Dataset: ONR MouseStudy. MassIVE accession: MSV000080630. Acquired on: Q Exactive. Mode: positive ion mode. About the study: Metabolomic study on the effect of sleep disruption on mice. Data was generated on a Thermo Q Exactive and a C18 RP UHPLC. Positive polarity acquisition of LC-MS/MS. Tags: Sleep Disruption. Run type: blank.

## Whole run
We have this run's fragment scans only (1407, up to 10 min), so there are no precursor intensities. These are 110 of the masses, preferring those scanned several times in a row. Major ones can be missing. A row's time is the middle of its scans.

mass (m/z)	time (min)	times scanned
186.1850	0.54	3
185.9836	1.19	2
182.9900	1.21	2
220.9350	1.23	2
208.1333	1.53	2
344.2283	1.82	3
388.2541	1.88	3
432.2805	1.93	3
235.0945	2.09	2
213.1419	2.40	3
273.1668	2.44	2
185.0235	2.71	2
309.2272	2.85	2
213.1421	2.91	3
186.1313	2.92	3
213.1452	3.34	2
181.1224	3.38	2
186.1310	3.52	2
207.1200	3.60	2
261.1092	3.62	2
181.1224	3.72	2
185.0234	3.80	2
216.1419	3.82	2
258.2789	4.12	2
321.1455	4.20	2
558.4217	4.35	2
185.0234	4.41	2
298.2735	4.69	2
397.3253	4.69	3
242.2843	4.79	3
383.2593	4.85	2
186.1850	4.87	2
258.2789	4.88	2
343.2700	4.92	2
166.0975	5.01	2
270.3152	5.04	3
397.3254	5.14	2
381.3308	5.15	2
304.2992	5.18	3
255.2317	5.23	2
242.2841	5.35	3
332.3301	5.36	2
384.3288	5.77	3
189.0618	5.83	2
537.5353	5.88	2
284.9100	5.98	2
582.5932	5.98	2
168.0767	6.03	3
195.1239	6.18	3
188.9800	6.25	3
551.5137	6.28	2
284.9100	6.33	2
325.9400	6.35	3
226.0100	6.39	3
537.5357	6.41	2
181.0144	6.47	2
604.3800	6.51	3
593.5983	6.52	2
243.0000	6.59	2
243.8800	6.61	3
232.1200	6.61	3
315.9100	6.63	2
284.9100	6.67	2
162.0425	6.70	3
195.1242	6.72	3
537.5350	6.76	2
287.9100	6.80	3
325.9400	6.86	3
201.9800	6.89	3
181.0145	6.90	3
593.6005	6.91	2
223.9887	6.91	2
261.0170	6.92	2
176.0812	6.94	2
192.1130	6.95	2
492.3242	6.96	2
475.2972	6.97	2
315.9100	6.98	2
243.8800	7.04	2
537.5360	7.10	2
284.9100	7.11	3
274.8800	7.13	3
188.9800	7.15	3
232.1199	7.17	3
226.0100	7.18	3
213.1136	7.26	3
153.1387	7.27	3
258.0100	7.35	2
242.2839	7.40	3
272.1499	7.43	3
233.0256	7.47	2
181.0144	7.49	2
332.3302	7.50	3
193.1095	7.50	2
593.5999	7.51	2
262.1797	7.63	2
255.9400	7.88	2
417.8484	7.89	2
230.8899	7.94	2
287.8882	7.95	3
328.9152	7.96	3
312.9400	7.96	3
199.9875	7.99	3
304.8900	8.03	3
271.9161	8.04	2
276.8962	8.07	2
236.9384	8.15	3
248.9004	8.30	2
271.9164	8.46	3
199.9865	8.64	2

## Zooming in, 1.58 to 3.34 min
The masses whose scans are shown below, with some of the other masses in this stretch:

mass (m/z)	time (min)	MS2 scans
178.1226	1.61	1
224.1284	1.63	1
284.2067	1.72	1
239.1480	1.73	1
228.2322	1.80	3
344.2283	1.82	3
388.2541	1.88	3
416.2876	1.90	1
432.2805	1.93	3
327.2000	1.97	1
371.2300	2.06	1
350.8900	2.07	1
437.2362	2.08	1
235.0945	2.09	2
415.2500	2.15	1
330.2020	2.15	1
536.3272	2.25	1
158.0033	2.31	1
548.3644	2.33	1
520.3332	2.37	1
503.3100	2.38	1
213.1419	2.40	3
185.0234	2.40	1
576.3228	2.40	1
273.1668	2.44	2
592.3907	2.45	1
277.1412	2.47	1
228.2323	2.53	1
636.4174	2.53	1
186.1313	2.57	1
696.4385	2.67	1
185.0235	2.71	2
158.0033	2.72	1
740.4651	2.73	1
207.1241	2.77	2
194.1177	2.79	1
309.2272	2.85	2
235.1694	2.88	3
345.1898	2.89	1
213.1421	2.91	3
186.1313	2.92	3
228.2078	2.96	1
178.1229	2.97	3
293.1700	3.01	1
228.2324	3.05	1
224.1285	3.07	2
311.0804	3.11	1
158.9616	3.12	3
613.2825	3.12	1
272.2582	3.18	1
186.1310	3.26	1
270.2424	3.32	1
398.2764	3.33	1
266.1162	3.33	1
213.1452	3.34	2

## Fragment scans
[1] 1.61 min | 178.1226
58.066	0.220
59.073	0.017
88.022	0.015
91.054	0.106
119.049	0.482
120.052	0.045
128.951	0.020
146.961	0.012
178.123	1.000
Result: Composition C11H16NO+; not identified further.
Ranked candidates for C11H16NO [M]+:
(3-formylphenyl)methyl-trimethylazanium, C[N+](C)(C)Cc1cccc(C=O)c1 0.34
(2-formylphenyl)methyl-trimethylazanium, C[N+](C)(C)Cc1ccccc1C=O 0.27
trimethyl(phenacyl)azanium, C[N+](C)(C)CC(=O)c1ccccc1 0.16
(4-formylphenyl)methyl-trimethylazanium, C[N+](C)(C)Cc1ccc(C=O)cc1 0.04
other 0.19
Peak formulas, by exact mass:
58.066: C3H8N+
91.054: C7H7+ (C4H9NO lost)
119.049: C8H7O+ (C3H9N lost)
178.123: C11H16NO+ precursor

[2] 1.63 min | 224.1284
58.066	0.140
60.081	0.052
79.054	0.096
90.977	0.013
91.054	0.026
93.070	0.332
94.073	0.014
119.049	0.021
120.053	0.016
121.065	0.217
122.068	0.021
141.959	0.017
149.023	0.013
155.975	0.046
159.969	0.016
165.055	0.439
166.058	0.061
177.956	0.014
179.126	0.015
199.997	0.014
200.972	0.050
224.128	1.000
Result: Composition C12H18NO3+; not identified further.
Peak formulas, by exact mass:
58.066: C3H8N+
60.081: C3H10N+
79.054: C6H7+
91.054: C7H7+
93.070: C7H9+
119.049: C8H7O+
121.065: C8H9O+
165.055: C9H9O3+ (C3H9N lost)
224.128: C12H18NO3+ precursor

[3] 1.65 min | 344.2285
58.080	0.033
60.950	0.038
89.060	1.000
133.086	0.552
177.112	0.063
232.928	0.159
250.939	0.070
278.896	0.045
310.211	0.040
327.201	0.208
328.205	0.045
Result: C14H30O8, seen as [M+NH4]+; assigned to heptaethylene glycol, OCCOCCOCCOCCOCCOCCOCCO.
Ranked candidates for C14H30O8 [M+NH4]+:
heptaethylene glycol, OCCOCCOCCOCCOCCOCCOCCO 0.94
other 0.06
Peak formulas, by exact mass:
89.060: C4H9O2+ (*CCOCCO)
133.086: C6H13O3+ (*CCOCCOCCO)
177.112: C8H17O4+ (*CCOCCOCCOCCO)
327.201: C14H31O8+ (NH3 lost)

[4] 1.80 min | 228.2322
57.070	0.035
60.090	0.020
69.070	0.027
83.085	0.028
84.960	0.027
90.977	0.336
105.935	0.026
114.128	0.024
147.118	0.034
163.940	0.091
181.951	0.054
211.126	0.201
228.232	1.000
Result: Reads as inorganic or metal-containing ion.

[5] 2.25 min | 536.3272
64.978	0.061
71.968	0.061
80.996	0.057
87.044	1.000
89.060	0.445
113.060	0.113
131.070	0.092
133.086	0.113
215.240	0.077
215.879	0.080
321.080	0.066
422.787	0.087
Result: Ion C22H50NO13+, likely [M+NH4]+ of C22H46O13; structure open.
Peak formulas, by exact mass:
80.996: C4HO2+
87.044: C4H7O2+
89.060: C4H9O2+
113.060: C6H9O2+
131.070: C6H11O3+
133.086: C6H13O3+

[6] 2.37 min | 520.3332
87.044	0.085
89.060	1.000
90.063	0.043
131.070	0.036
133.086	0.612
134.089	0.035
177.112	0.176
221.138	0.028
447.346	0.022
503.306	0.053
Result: undecaethylene glycol, C22H46O12, [M+NH4]+, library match (level 2). SMILES OCCOCCOCCOCCOCCOCCOCCOCCOCCOCCOCCO.
Peak formulas, by exact mass:
87.044: C4H7O2+
89.060: C4H9O2+ (*CCOCCO)
131.070: C6H11O3+
133.086: C6H13O3+ (*CCOCCOCCO)
177.112: C8H17O4+ (*CCOCCOCCOCCO)
221.138: C10H21O5+ (*CCOCCOCCOCCOCCO)
503.306: C22H47O12+ (NH3 lost)

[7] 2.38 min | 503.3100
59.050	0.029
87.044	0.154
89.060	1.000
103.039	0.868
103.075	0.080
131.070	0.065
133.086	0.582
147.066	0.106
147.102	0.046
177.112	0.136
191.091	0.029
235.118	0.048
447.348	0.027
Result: Elutes with scan 6, and together they fit one molecule, C22H46O12, as [M+NH4]+ there and [M+H]+ here. Going by this scan only: Low-mass fragments fit 103.039 C4H7O3+, 89.060 C4H9O2+, 87.044 C4H7O2+. Formula candidates: C28H43N2O6+, score 0.15. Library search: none.

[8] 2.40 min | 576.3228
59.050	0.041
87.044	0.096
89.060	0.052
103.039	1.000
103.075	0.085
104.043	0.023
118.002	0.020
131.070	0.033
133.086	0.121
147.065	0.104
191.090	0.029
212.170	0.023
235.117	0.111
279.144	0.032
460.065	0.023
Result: Ion C24H50NO14+, likely [M+NH4]+ of C24H46O14; structure open. Class: Carboxylic acids and derivatives.
Ranked candidates for C24H46O14 [M+NH4]+:
COC(=O)CCOCCOCCOCCOCCOCCOCCOCCOCCOCCOCC(=O)O 0.27
O=CCOCCOCCOCCOCCOCCOCCOCCOCCOCCOCCOCC(=O)O 0.14
CC(=O)OCCOCCOCCOCCOCCOCCOCCOCCOCCOCCOCC(=O)O 0.14
COC(=O)COCCOCCOCCOCCOCCOCCOCCOCCOCCOCC(=O)OC 0.04
other 0.41
Peak formulas, by exact mass:
59.050: C3H7O+
87.044: C4H7O2+
89.060: C4H9O2+
103.039: C4H7O3+
103.075: C5H11O2+
133.086: C6H13O3+
147.065: C6H11O4+
235.117: C10H19O6+

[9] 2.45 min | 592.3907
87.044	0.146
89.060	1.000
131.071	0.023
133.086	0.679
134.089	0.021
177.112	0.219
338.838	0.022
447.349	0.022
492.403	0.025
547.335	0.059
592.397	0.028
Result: Ion C26H58NO13+, likely [M+NH4]+ of C26H54O13; structure open. Class: Organooxygen compounds.
Ranked candidates for C26H54O13 [M+NH4]+:
CCOCCOCCOCCOCCOCCOCCOCCOCCOCCOCCOCCOCCO 0.43
OCCOCCOCCOCCOCCOCCCCOCCOCCOCCOCCOCCOCCO 0.05
other 0.52
Peak formulas, by exact mass:
87.044: C4H7O2+
89.060: C4H9O2+
133.086: C6H13O3+
177.112: C8H17O4+
547.335: C24H51O13+ (C2H7N lost)
592.397: C26H58NO13+ precursor

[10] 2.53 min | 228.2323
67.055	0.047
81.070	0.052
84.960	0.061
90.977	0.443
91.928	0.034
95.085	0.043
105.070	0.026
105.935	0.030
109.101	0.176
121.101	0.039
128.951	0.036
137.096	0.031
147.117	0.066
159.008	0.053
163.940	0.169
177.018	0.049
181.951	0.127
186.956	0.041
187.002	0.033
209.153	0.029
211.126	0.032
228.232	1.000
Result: Best ion formula, uncertain: C14H30NO+. This spectrum alone may not be enough to confirm it.

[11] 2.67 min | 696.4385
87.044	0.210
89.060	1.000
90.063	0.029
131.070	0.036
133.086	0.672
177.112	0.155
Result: [M+NH4]+ of C30H62O16, probably HO-PEG15-OH, OCCOCCOCCOCCOCCOCCOCCOCCOCCOCCOCCOCCOCCOCCOCCO.
Ranked candidates for C30H62O16 [M+NH4]+:
HO-PEG15-OH, OCCOCCOCCOCCOCCOCCOCCOCCOCCOCCOCCOCCOCCOCCOCCO 0.89
other 0.11
Peak formulas, by exact mass:
87.044: C4H7O2+
89.060: C4H9O2+ (*CCOCCO)
133.086: C6H13O3+ (*CCOCCOCCO)
177.112: C8H17O4+ (*CCOCCOCCOCCO)

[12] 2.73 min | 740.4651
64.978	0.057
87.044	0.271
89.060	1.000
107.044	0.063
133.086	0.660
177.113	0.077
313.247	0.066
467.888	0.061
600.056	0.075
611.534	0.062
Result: [M+NH4]+ of C32H66O17, probably HO-PEG16-OH, OCCOCCOCCOCCOCCOCCOCCOCCOCCOCCOCCOCCOCCOCCOCCOCCO.
Ranked candidates for C32H66O17 [M+NH4]+:
HO-PEG16-OH, OCCOCCOCCOCCOCCOCCOCCOCCOCCOCCOCCOCCOCCOCCOCCOCCO 0.82
other 0.18
Peak formulas, by exact mass:
87.044: C4H7O2+
89.060: C4H9O2+ (*CCOCCO)
133.086: C6H13O3+ (*CCOCCOCCO)
177.113: C8H17O4+ (*CCOCCOCCOCCO)

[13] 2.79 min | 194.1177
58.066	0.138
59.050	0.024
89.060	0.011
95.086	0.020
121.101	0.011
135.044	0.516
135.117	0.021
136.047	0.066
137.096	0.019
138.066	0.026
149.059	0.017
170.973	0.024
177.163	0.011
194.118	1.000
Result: Composition C11H16NO2+; not identified further.
Peak formulas, by exact mass:
58.066: C3H8N+
59.050: C3H7O+
135.044: C8H7O2+ (C3H9N lost)
135.117: C10H15+ (CHNO2 lost)
194.118: C11H16NO2+ precursor

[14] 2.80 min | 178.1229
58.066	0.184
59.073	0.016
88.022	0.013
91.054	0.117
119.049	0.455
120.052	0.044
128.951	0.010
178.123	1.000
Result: Composition C11H16NO+; not identified further.
Ranked candidates for C11H16NO [M]+:
(3-formylphenyl)methyl-trimethylazanium, C[N+](C)(C)Cc1cccc(C=O)c1 0.18
(2-formylphenyl)methyl-trimethylazanium, C[N+](C)(C)Cc1ccccc1C=O 0.18
trimethyl(phenacyl)azanium, C[N+](C)(C)CC(=O)c1ccccc1 0.16
(4-formylphenyl)methyl-trimethylazanium, C[N+](C)(C)Cc1ccc(C=O)cc1 0.04
other 0.44
Peak formulas, by exact mass:
58.066: C3H8N+
91.054: C7H7+ (C4H9NO lost)
119.049: C8H7O+ (C3H9N lost)
178.123: C11H16NO+ precursor

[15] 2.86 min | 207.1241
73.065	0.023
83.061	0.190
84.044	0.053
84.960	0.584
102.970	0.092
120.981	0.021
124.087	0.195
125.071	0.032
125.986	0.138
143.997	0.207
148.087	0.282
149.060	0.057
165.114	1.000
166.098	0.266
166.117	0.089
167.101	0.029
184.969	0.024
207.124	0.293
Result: Composition C10H15N4O+; not identified further.
Peak formulas, by exact mass:
83.061: C4H7N2+
84.044: C4H6NO+
124.087: C6H10N3+ (C4H5NO lost)
148.087: C8H10N3+ (C2H5NO lost)
165.114: C8H13N4+ (C2H2O lost)
166.098: C8H12N3O+ (C2H3N lost)
207.124: C10H15N4O+ precursor

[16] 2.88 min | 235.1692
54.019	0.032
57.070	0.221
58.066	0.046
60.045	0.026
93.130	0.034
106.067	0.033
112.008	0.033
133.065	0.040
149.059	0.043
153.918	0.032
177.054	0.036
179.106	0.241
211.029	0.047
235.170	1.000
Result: Ion C15H23O2+, likely [M+H]+ of C15H22O2; structure open.
Ranked candidates for C15H22O2 [M+H]+:
3,5-Ditert-butyl-4-hydroxybenzaldehyde, CC(C)(C)c1cc(C=O)cc(C(C)(C)C)c1O 0.34
CCc1ccc(C(=O)OC(CC)C(C)C)cc1 0.15
other 0.51
Peak formulas, by exact mass:
57.070: C4H9+
133.065: C9H9O+
149.059: C9H9O2+ (C6H14 lost)
179.106: C11H15O2+ (C4H8 lost)
235.170: C15H23O2+ precursor

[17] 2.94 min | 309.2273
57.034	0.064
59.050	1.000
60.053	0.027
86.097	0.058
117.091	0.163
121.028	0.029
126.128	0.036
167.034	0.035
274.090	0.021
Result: Ion C15H33O6+, likely [M+H]+ of C15H32O6; structure open. Class: Organooxygen compounds.
Ranked candidates for C15H32O6 [M+H]+:
PPG (5), CC(O)COC(C)COC(C)COC(C)COC(C)CO 0.28
CC(O)COCC(C)OC(C)COCC(C)OC(C)CO 0.08
CC(O)COC(C)COCC(C)OCC(C)OCC(C)O 0.04
OCCCOCCCOCCCOCCCOCCCO 0.03
other 0.57
Peak formulas, by exact mass:
57.034: C3H5O+
59.050: C3H7O+
117.091: C6H13O2+

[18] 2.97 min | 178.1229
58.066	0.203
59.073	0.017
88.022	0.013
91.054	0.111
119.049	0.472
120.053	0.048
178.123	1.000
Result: Composition C11H16NO+; not identified further.
Ranked candidates for C11H16NO [M]+:
(3-formylphenyl)methyl-trimethylazanium, C[N+](C)(C)Cc1cccc(C=O)c1 0.34
(2-formylphenyl)methyl-trimethylazanium, C[N+](C)(C)Cc1ccccc1C=O 0.27
trimethyl(phenacyl)azanium, C[N+](C)(C)CC(=O)c1ccccc1 0.16
(4-formylphenyl)methyl-trimethylazanium, C[N+](C)(C)Cc1ccc(C=O)cc1 0.04
other 0.19
Peak formulas, by exact mass:
58.066: C3H8N+
91.054: C7H7+ (C4H9NO lost)
119.049: C8H7O+ (C3H9N lost)
178.123: C11H16NO+ precursor

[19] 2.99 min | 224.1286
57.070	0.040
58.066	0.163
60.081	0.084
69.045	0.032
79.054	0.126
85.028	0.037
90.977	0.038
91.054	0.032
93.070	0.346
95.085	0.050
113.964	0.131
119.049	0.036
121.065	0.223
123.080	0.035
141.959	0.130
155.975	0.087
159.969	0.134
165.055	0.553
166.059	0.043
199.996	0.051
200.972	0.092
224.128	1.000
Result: Composition C12H18NO3+; not identified further.
Peak formulas, by exact mass:
57.070: C4H9+
58.066: C3H8N+
60.081: C3H10N+
79.054: C6H7+
85.028: C4H5O2+
91.054: C7H7+
93.070: C7H9+
95.085: C7H11+
119.049: C8H7O+
121.065: C8H9O+
123.080: C8H11O+
165.055: C9H9O3+ (C3H9N lost)
224.128: C12H18NO3+ precursor

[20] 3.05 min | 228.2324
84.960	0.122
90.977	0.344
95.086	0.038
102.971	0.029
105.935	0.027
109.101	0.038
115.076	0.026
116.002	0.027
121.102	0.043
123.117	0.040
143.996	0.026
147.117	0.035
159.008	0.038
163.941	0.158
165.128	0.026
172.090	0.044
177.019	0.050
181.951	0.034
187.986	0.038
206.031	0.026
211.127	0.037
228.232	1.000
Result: Best ion formula, uncertain: C14H30NO+. This spectrum alone may not be enough to confirm it.

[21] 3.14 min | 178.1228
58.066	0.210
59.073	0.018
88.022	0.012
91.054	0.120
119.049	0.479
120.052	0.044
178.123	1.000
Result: Composition C11H16NO+; not identified further. Class: Benzene and substituted derivatives.
Ranked candidates for C11H16NO [M]+:
(3-formylphenyl)methyl-trimethylazanium, C[N+](C)(C)Cc1cccc(C=O)c1 0.34
(2-formylphenyl)methyl-trimethylazanium, C[N+](C)(C)Cc1ccccc1C=O 0.27
trimethyl(phenacyl)azanium, C[N+](C)(C)CC(=O)c1ccccc1 0.16
(4-formylphenyl)methyl-trimethylazanium, C[N+](C)(C)Cc1ccc(C=O)cc1 0.04
other 0.19
Peak formulas, by exact mass:
58.066: C3H8N+
91.054: C7H7+ (C4H9NO lost)
119.049: C8H7O+ (C3H9N lost)
178.123: C11H16NO+ precursor

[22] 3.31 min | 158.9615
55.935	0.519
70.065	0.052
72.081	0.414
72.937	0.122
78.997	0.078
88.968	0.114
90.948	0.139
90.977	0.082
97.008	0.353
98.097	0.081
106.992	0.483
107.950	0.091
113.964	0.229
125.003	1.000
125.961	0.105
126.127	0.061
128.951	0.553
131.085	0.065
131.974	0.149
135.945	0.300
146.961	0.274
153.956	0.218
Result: Reads as salt cluster ion.

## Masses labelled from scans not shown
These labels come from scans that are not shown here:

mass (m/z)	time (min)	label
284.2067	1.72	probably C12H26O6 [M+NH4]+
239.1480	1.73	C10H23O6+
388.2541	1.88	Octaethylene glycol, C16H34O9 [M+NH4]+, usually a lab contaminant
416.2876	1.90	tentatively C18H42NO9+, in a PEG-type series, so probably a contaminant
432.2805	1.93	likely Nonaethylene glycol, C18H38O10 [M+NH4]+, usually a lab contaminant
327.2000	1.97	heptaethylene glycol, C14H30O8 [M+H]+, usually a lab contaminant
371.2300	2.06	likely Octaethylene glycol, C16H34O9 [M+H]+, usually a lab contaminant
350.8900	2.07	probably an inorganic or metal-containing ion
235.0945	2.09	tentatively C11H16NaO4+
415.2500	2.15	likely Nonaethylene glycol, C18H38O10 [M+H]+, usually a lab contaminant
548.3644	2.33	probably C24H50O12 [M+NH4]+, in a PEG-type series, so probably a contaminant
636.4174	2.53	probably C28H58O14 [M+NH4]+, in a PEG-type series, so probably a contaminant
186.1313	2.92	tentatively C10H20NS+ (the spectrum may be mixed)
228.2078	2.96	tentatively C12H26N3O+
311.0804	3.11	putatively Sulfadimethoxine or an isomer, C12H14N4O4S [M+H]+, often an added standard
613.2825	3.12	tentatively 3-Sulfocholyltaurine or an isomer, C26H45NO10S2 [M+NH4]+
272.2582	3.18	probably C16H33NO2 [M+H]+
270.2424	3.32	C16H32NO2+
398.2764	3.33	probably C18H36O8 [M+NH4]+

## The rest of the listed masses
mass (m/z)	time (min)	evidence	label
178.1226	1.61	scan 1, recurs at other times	C11H16NO+ (perhaps background, or a peak's tail)
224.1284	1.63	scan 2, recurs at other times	C12H18NO3+ (perhaps background, or a peak's tail)
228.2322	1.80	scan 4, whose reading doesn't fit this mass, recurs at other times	unlabelled (perhaps background, or a peak's tail)
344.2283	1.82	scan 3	heptaethylene glycol, C14H30O8 [M+NH4]+, usually a lab contaminant
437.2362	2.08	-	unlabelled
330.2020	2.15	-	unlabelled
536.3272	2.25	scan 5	probably C22H46O13 [M+NH4]+
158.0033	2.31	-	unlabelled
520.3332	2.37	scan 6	putatively undecaethylene glycol, C22H46O12 [M+NH4]+, usually a lab contaminant
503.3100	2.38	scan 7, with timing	probably [M+H]+ of the molecule that gives 520.3332 (putatively undecaethylene glycol), usually a lab contaminant
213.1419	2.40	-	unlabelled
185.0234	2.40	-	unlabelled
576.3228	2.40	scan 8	probably C24H46O14 [M+NH4]+
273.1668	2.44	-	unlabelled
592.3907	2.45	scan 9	probably C26H54O13 [M+NH4]+, in a PEG-type series, so probably a contaminant
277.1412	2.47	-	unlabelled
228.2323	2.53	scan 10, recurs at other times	tentatively C14H30NO+ (perhaps background, or a peak's tail)
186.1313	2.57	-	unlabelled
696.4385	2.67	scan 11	likely HO-PEG15-OH, C30H62O16 [M+NH4]+, usually a lab contaminant
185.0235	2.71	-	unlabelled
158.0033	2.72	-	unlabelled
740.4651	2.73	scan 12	likely HO-PEG16-OH, C32H66O17 [M+NH4]+, usually a lab contaminant
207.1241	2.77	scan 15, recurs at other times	C10H15N4O+ (perhaps background, or a peak's tail)
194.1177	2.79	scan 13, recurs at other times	C11H16NO2+ (perhaps background, or a peak's tail)
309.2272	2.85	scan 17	probably C15H32O6 [M+H]+
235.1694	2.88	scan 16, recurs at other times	probably C15H22O2 [M+H]+ (perhaps background, or a peak's tail)
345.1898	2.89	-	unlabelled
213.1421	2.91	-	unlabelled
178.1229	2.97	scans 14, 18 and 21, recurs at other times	C11H16NO+ (perhaps background, or a peak's tail)
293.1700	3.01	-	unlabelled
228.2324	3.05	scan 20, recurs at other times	tentatively C14H30NO+ (perhaps background, or a peak's tail)
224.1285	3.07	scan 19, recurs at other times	C12H18NO3+ (perhaps background, or a peak's tail)
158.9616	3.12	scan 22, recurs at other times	probably a salt cluster ion (perhaps background, or a peak's tail)
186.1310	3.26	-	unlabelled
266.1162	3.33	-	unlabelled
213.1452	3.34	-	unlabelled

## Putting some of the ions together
- At 2.37 min, 2 masses probably come from one molecule, putatively undecaethylene glycol (C22H46O12), usually a lab contaminant: 520.3332 [M+NH4]+ and 503.3100 [M+H]+.